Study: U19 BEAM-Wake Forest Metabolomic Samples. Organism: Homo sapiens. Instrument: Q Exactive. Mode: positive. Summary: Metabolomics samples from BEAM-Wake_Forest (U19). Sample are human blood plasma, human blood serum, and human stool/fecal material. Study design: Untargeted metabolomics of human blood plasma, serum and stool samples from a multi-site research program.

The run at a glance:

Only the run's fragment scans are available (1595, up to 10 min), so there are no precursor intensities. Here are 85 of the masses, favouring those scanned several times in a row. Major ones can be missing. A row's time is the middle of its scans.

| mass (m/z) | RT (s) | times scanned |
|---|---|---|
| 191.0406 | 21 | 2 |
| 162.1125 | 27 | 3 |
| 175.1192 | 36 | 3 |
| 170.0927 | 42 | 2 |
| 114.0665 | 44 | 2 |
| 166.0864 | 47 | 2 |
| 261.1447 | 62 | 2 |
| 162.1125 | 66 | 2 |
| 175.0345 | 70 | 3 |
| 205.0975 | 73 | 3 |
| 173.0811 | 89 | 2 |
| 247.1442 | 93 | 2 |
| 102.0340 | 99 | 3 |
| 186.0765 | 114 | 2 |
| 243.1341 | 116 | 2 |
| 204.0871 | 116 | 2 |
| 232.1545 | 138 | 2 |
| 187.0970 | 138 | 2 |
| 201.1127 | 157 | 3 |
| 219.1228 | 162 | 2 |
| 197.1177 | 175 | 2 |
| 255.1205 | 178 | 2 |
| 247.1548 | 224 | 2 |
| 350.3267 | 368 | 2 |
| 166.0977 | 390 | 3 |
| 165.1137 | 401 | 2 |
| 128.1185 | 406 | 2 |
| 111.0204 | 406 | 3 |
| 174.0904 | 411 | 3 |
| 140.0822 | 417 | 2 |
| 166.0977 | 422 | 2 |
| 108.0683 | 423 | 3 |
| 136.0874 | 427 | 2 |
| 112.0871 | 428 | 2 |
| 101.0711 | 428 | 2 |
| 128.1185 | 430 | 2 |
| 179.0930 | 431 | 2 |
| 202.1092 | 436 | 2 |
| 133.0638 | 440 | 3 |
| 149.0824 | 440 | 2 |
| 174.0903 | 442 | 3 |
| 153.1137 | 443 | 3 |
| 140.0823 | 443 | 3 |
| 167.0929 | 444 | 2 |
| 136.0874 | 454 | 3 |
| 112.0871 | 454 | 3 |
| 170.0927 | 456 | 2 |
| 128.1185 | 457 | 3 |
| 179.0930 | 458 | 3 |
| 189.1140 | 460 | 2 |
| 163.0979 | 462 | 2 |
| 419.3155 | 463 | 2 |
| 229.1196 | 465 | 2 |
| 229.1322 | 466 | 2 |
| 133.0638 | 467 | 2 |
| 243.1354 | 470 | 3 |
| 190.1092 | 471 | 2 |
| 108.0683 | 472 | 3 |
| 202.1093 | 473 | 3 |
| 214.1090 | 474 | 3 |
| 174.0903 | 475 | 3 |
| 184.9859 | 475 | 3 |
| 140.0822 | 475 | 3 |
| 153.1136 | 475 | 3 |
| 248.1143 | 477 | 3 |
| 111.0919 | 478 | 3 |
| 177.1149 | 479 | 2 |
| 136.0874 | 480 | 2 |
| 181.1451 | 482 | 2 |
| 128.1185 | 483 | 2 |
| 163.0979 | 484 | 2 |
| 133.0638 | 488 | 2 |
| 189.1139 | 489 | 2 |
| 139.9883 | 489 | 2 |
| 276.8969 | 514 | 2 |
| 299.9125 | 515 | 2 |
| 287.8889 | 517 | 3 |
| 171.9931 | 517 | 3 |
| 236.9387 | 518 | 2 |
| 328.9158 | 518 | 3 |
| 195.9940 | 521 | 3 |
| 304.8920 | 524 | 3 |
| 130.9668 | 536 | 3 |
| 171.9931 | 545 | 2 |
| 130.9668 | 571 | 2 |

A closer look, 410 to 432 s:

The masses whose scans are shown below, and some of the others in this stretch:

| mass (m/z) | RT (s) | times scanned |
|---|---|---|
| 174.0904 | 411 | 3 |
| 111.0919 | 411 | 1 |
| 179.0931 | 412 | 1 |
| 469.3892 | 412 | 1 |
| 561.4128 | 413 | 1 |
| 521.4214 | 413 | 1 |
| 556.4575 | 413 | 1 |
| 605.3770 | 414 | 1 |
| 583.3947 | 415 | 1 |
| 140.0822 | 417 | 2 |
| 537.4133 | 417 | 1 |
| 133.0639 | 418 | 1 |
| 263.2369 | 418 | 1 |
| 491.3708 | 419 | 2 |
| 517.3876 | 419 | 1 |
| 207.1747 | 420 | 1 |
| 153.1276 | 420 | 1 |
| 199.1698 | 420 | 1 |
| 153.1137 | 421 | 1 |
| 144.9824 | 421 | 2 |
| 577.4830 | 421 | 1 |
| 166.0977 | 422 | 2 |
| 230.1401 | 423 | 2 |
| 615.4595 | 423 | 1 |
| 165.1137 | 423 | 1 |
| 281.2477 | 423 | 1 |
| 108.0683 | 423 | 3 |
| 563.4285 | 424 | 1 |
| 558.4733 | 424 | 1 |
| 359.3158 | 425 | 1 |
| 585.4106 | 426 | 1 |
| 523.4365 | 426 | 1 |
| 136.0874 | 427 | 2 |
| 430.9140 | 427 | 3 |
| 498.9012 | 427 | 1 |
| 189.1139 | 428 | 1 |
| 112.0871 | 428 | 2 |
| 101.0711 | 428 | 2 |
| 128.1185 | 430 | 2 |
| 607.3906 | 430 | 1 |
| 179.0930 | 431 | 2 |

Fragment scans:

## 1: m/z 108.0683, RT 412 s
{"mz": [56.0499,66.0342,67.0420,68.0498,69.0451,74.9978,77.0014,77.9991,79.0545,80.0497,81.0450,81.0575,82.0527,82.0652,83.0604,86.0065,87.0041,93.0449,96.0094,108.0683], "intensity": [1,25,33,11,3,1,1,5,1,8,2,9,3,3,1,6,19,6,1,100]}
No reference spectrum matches. No confident formula. Losses from the precursor: HCN to 81.0575. By mass alone: 93.0449 C5H5N2+, 81.0450 C4H5N2+, 80.0497 C5H6N+, 69.0451 C3H5N2+, 68.0498 C4H6N+, 66.0342 C4H4N+.

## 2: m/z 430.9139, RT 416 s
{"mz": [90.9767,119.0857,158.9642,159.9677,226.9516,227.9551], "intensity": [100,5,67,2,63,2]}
Reads as salt cluster ion.

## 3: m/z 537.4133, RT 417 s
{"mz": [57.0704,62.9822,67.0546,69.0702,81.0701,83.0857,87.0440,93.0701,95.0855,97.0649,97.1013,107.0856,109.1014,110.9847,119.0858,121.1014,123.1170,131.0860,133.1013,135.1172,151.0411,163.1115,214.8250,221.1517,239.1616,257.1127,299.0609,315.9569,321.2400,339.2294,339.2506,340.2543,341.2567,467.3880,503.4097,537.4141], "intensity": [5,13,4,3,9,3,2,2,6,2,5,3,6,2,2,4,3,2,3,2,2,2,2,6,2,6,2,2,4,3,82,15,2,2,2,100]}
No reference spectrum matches. No confident formula. By mass alone: 109.1014 C8H13+, 97.1013 C7H13+, 95.0855 C7H11+, 81.0701 C6H9+, 57.0704 C4H9+.

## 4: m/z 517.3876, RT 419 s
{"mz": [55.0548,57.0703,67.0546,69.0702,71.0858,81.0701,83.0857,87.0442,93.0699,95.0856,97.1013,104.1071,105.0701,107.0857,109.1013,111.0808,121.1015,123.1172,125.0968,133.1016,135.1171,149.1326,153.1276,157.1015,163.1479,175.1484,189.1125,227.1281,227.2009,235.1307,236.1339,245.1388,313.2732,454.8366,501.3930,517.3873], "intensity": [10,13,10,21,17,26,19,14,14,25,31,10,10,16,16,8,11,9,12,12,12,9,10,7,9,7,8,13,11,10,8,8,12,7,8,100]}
Composition C32H53O5+; not identified further. A better scan would help confirm this.
Fragment ions:
  517.3873 precursor
  313.2732 C19H37O3+
  245.1388 C12H21O5+
  227.2009 C14H27O2+
  227.1281 C12H19O4+
  189.1125 C9H17O4+
  175.1484 C13H19+
  163.1479 C12H19+
  157.1015 C12H13+
  153.1276 C10H17O+
  149.1326 C11H17+
  135.1171 C10H15+
  133.1016 C10H13+
  125.0968 C8H13O+
  123.1172 C9H15+
  121.1015 C9H13+
  111.0808 C7H11O+
  109.1013 C8H13+
  107.0857 C8H11+
  105.0701 C8H9+
  97.1013 C7H13+
  95.0856 C7H11+
  93.0699 C7H9+
  87.0442 C4H7O2+
  83.0857 C6H11+
  81.0701 C6H9+
  71.0858 C5H11+
  69.0702 C5H9+
  67.0546 C5H7+
  57.0703 C4H9+
  55.0548 C4H7+

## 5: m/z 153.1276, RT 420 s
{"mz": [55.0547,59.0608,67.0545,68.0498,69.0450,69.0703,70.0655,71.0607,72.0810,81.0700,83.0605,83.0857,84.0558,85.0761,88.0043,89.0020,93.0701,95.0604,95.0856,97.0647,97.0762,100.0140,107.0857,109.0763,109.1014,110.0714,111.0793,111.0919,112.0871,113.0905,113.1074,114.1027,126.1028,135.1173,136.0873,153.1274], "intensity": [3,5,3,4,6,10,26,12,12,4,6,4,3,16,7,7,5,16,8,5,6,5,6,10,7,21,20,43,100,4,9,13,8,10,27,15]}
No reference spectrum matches. No confident formula. Losses from the precursor: H2O to 135.1173. By mass alone: 135.1173 C10H15+, 126.1028 C6H12N3+, 114.1027 C5H12N3+, 113.1074 C6H13N2+, 112.0871 C5H10N3+, 111.0919 C6H11N2+, 110.0714 C5H8N3+, 109.1014 C8H13+, 109.0763 C6H9N2+, 107.0857 C8H11+, 97.0762 C5H9N2+, 95.0856 C7H11+, 95.0604 C5H7N2+, 85.0761 C4H9N2+, 83.0605 C4H7N2+, 69.0703 C5H9+.

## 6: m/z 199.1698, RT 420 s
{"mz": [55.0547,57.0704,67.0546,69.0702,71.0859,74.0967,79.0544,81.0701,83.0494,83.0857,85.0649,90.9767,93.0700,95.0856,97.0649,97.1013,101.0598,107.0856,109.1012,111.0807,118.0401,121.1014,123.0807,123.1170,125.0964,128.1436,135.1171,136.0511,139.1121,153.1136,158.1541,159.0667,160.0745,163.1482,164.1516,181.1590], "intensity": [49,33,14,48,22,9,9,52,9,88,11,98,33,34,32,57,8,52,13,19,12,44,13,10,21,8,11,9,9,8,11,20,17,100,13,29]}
[M+H]+ of C12H22O2; a weak lead is 5-Dodecanolide, CCCCCCCC1CCCC(=O)O1 or something close to it.
Structure candidates, most likely first:
  5-Dodecanolide, CCCCCCCC1CCCC(=O)O1 as [M+H]+ 0.36
  gamma-Dodecalactone, CCCCCCCCC1CCC(=O)O1 as [M+H]+ 0.13
  7-Hexyloxepan-2-one, CCCCCCC1CCCCC(=O)O1 as [M+H]+ 0.08
  hydroxydodecanoate, CC(O)CCCCCCCCCC(=O)O as [M+H-H2O]+ 0.03
  none of these 0.40
Fragment ions:
  181.1590 C12H21O+ (loss of H2O)
  163.1482 C12H19+ (loss of 2 H2O)
  139.1121 C9H15O+ (loss of C3H8O)
  135.1171 C10H15+
  125.0964 C8H13O+ (loss of C4H10O)
  123.1170 C9H15+ (loss of C3H8O2)
  121.1014 C9H13+
  111.0807 C7H11O+ (loss of C5H12O)
  109.1012 C8H13+ (loss of C4H10O2)
  107.0856 C8H11+
  101.0598 C5H9O2+ (loss of C7H14)
  97.1013 C7H13+ (loss of C5H10O2)
  97.0649 C6H9O+ (loss of C6H14O)
  95.0856 C7H11+ (loss of C5H12O2)
  93.0700 C7H9+
  85.0649 C5H9O+ (loss of C7H14O)
  83.0857 C6H11+ (loss of C6H12O2)
  83.0494 C5H7O+ (loss of C7H16O)
  81.0701 C6H9+ (loss of C6H14O2)
  79.0544 C6H7+
  71.0859 C5H11+ (loss of C7H12O2)
  69.0702 C5H9+ (loss of C7H14O2)
  67.0546 C5H7+ (loss of C7H16O2)
  57.0704 C4H9+ (loss of C8H14O2)
  55.0547 C4H7+ (loss of C8H16O2)

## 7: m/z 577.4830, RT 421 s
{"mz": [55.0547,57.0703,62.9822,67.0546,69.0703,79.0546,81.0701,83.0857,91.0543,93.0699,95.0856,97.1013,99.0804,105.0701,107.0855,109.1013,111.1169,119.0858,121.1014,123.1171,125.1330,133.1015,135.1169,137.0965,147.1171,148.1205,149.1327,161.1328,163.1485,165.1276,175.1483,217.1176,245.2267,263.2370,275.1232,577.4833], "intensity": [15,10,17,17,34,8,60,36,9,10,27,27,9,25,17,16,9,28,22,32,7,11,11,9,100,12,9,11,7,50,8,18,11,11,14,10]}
Best ion formula, uncertain: C36H65O5+. This spectrum alone may not be enough to confirm it.
Fragment ions:
  577.4833 precursor
  263.2370 C18H31O+
  245.2267 C18H29+
  175.1483 C13H19+
  165.1276 C11H17O+
  163.1485 C12H19+
  161.1328 C12H17+
  149.1327 C11H17+
  147.1171 C11H15+
  137.0965 C9H13O+
  135.1169 C10H15+
  133.1015 C10H13+
  125.1330 C9H17+
  123.1171 C9H15+
  121.1014 C9H13+
  119.0858 C9H11+
  111.1169 C8H15+
  109.1013 C8H13+
  107.0855 C8H11+
  105.0701 C8H9+
  99.0804 C6H11O+
  97.1013 C7H13+
  95.0856 C7H11+
  93.0699 C7H9+
  91.0543 C7H7+
  83.0857 C6H11+
  81.0701 C6H9+
  79.0546 C6H7+
  69.0703 C5H9+
  67.0546 C5H7+
  57.0703 C4H9+
  55.0547 C4H7+

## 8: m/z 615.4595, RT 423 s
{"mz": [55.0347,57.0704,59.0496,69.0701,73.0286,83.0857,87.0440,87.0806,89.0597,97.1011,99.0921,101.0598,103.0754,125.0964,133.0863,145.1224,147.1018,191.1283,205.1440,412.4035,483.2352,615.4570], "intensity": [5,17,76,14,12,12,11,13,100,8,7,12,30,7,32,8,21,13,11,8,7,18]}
Best ion formula, uncertain: C36H64NaO6+. A better scan would help confirm this.
Fragment ions:
  615.4570 precursor
  205.1440 C10H21O4+
  191.1283 C9H19O4+
  147.1018 C7H15O3+
  145.1224 C8H17O2+
  125.0964 C8H13O+
  103.0754 C5H11O2+
  101.0598 C5H9O2+
  97.1011 C7H13+
  87.0806 C5H11O+
  87.0440 C4H7O2+
  83.0857 C6H11+
  73.0286 C3H5O2+
  69.0701 C5H9+
  59.0496 C3H7O+
  57.0704 C4H9+

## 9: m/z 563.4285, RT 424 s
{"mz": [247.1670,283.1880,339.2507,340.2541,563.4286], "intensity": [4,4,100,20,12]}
Best ion formula, uncertain: C32H60NaO6+.
Fragment ions:
  563.4286 precursor
  339.2507 C18H36NaO4+
  283.1880 C14H28NaO4+

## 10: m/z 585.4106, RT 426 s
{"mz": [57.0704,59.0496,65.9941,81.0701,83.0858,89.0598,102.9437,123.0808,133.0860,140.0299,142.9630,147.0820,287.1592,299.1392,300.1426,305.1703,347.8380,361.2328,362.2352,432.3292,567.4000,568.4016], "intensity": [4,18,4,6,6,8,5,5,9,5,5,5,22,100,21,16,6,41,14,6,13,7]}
Best ion formula, uncertain: C31H57N2O8+. A better scan would help confirm this.
Fragment ions:
  567.4000 C31H55N2O7+ (loss of H2O)
  361.2328 C17H33N2O6+
  305.1703 C13H25N2O6+
  299.1392 C17H19N2O3+
  123.0808 C8H11O+
  83.0858 C6H11+
  81.0701 C6H9+
  59.0496 C3H7O+
  57.0704 C4H9+

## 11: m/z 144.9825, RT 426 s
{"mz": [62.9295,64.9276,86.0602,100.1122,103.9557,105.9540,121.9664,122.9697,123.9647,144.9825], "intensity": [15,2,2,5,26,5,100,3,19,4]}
Reads as inorganic or metal-containing ion.

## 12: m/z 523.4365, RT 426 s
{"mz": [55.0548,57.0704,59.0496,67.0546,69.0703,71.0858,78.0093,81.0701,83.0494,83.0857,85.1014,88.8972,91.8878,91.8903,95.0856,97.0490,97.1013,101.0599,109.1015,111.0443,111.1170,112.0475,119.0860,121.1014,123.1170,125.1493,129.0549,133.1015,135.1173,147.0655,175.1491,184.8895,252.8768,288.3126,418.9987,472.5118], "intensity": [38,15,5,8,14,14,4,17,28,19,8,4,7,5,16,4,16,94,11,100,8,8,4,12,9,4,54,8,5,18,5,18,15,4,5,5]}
The ion is best explained as C32H59O5+.
Fragment ions:
  175.1491 C13H19+
  147.0655 C6H11O4+
  135.1173 C10H15+
  133.1015 C10H13+
  129.0549 C6H9O3+
  123.1170 C9H15+
  121.1014 C9H13+
  119.0860 C9H11+
  111.1170 C8H15+
  111.0443 C6H7O2+
  109.1015 C8H13+
  101.0599 C5H9O2+
  97.1013 C7H13+
  95.0856 C7H11+
  85.1014 C6H13+
  83.0857 C6H11+
  83.0494 C5H7O+
  81.0701 C6H9+
  71.0858 C5H11+
  69.0703 C5H9+
  67.0546 C5H7+
  59.0496 C3H7O+
  57.0704 C4H9+
  55.0548 C4H7+

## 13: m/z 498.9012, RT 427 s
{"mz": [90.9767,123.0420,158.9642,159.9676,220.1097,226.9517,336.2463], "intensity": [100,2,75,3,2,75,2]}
Reads as salt cluster ion.

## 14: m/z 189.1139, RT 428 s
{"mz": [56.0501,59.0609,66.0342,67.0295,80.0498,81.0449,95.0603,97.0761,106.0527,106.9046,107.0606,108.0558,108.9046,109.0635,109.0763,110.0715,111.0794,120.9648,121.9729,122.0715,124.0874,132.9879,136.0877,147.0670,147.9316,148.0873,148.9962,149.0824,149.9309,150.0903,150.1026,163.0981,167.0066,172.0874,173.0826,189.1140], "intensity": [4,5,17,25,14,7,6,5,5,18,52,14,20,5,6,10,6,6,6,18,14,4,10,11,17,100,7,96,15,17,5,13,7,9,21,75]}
Best ion formula, uncertain: C10H13N4+.
Fragment ions:
  189.1140 precursor
  173.0826 C9H9N4+ (loss of CH4)
  172.0874 C10H10N3+ (loss of NH3)
  163.0981 C8H11N4+ (loss of C2H2)
  150.1026 C8H12N3+ (loss of C2HN)
  150.0903 C7H10N4+•
  149.0824 C7H9N4+ (loss of C3H4)
  148.0873 C8H10N3+ (loss of C2H3N)
  147.0670 C7H7N4+ (loss of C3H6)
  136.0877 C7H10N3+ (loss of C3H3N)
  124.0874 C6H10N3+ (loss of C4H3N)
  122.0715 C6H8N3+ (loss of C4H5N)
  110.0715 C5H8N3+ (loss of C5H5N)
  109.0763 C6H9N2+ (loss of C4H4N2)
  108.0558 C5H6N3+ (loss of C5H7N)
  107.0606 C6H7N2+ (loss of C4H6N2)
  97.0761 C5H9N2+ (loss of C5H4N2)
  95.0603 C5H7N2+ (loss of C5H6N2)
  81.0449 C4H5N2+ (loss of C6H8N2)
  80.0498 C5H6N+ (loss of C5H7N3)
  67.0295 C3H3N2+ (loss of C7H10N2)
  66.0342 C4H4N+ (loss of C6H9N3)
  59.0609 C2H7N2+ (loss of C8H6N2)
  56.0501 C3H6N+ (loss of C7H7N3)

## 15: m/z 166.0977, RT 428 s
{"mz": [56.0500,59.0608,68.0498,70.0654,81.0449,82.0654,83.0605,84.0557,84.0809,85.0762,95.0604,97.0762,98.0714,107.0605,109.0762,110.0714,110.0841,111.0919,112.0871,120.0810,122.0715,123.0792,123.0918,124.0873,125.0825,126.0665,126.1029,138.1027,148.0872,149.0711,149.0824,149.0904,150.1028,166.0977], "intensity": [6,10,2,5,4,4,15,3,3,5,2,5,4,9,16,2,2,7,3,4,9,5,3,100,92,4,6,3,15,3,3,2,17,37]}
C8H12N3O+; most likely C8H11N3O as [M+H]+. No structure assigned. A better scan would help confirm this.
Structure candidates for C8H11N3O [M+H]+, most likely first:
  N-(2,5-dimethylpyrimidin-4-yl)acetamide, CC(=O)Nc1nc(C)ncc1C (in silico) 0.08
  CC(=O)Nc1cnc(C)nc1C (in silico) 0.04
  CC(=O)Nc1nc(C)cnc1C (in silico) 0.03
  none of these 0.85
Fragment ions:
  166.0977 precursor
  148.0872 C8H10N3+ (loss of H2O)
  126.0665 C5H8N3O+ (loss of C3H4)
  124.0873 C6H10N3+ (loss of C2H2O)
  122.0715 C6H8N3+ (loss of C2H4O)
  111.0919 C6H11N2+ (loss of C2HNO)
  109.0762 C6H9N2+ (loss of C2H3NO)
  107.0605 C6H7N2+ (loss of C2H5NO)
  98.0714 C4H8N3+ (loss of C4H4O)
  97.0762 C5H9N2+ (loss of C3H3NO)
  85.0762 C4H9N2+ (loss of C4H3NO)
  83.0605 C4H7N2+ (loss of C4H5NO)
  70.0654 C4H8N+ (loss of C4H4N2O)
  59.0608 C2H7N2+ (loss of C6H5NO)
  56.0500 C3H6N+ (loss of C5H6N2O)

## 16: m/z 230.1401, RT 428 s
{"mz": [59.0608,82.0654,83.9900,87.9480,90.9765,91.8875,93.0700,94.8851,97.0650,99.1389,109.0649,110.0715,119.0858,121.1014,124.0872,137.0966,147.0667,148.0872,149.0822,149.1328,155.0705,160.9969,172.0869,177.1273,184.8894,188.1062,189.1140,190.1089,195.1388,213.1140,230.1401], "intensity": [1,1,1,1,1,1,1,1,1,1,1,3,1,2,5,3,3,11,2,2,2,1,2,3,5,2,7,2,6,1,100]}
Best ion formula, uncertain: C12H16N5+. A better scan would help confirm this.
Fragment ions:
  230.1401 precursor
  213.1140 C12H13N4+ (loss of NH3)
  190.1089 C9H12N5+ (loss of C3H4)
  189.1140 C10H13N4+ (loss of C2H3N)
  188.1062 C10H12N4+•
  177.1273 C10H15N3+•
  172.0869 C10H10N3+ (loss of C2H6N2)
  149.0822 C7H9N4+ (loss of C5H7N)
  148.0872 C8H10N3+ (loss of C4H6N2)
  147.0667 C7H7N4+ (loss of C5H9N)
  124.0872 C6H10N3+ (loss of C6H6N2)
  121.1014 C9H13+ (loss of C3H3N5)
  119.0858 C9H11+ (loss of C3H5N5)
  110.0715 C5H8N3+ (loss of C7H8N2)
  93.0700 C7H9+ (loss of C5H7N5)
  82.0654 C5H8N+ (loss of C7H8N4)
  59.0608 C2H7N2+ (loss of C10H9N3)

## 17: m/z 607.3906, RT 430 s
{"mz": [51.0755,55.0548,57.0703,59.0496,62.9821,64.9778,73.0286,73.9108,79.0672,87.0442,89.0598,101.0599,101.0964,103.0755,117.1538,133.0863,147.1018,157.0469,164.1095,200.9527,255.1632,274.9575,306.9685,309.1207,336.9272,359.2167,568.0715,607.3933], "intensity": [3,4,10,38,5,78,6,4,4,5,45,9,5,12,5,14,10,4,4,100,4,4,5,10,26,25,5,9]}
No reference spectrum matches. No confident formula. By mass alone: 147.1018 C7H15O3+, 133.0863 C6H13O3+, 103.0755 C5H11O2+, 101.0964 C6H13O+, 101.0599 C5H9O2+, 89.0598 C4H9O2+, 87.0442 C4H7O2+, 73.0286 C3H5O2+, 59.0496 C3H7O+, 57.0703 C4H9+.

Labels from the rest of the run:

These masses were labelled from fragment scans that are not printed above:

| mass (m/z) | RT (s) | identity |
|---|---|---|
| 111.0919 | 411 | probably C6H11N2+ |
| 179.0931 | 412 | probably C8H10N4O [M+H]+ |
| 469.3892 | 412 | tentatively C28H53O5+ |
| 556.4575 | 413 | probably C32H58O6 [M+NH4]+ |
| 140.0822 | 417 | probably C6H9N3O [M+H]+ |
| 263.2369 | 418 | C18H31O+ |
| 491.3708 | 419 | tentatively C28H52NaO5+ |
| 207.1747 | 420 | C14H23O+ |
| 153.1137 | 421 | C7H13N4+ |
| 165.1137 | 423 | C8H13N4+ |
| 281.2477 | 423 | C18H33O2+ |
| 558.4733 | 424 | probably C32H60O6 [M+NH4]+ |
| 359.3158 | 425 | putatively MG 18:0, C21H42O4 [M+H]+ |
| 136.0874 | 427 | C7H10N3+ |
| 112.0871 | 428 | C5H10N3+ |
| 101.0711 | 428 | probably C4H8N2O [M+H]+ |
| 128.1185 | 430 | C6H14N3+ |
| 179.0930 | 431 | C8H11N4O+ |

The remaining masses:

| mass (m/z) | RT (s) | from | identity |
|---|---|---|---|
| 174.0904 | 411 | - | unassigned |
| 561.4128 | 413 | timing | probably [M+Na]+ of the molecule that gives 556.4575 (C32H58O6) |
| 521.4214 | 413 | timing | probably [M+H-H2O]+ of the molecule that gives 556.4575 (C32H58O6) |
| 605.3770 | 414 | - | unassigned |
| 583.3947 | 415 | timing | probably [M+2Na-H]+ of the molecule that gives 556.4575 (C32H58O6) |
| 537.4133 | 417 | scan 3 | unassigned |
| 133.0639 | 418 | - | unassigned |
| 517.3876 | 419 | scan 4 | probably C32H53O5+ |
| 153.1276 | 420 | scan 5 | unassigned |
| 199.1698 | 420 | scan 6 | tentatively 5-Dodecanolide or an isomer, C12H22O2 [M+H]+ |
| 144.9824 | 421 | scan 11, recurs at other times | probably an inorganic or metal-containing ion (perhaps background, or a peak's tail) |
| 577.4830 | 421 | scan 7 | tentatively C36H65O5+ |
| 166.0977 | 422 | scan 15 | probably C8H11N3O [M+H]+ |
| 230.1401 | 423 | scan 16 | tentatively C12H16N5+ |
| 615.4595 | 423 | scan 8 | tentatively C36H64NaO6+ |
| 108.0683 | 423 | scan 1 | unassigned |
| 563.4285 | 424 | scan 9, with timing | probably [M+Na]+ of the molecule that gives 558.4733 (C32H60O6) |
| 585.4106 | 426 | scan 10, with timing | tentatively C31H57N2O8+, though it may just be [M+2Na-H]+ of the molecule that gives 558.4733 (C32H60O6) |
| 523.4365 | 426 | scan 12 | C32H59O5+ |
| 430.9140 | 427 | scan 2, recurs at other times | probably a salt cluster ion (perhaps background, or a peak's tail) |
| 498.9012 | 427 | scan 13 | probably a salt cluster ion |
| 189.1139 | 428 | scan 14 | tentatively C10H13N4+ |
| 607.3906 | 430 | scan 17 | unassigned |

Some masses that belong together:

- At 413 s, 4 masses probably come from one molecule, C32H58O6: 556.4575 [M+NH4]+, 561.4128 [M+Na]+, 521.4214 [M+H-H2O]+ and 583.3947 [M+2Na-H]+.
- At 424 s, 2 masses probably come from one molecule, C32H60O6: 558.4733 [M+NH4]+ and 563.4285 [M+Na]+.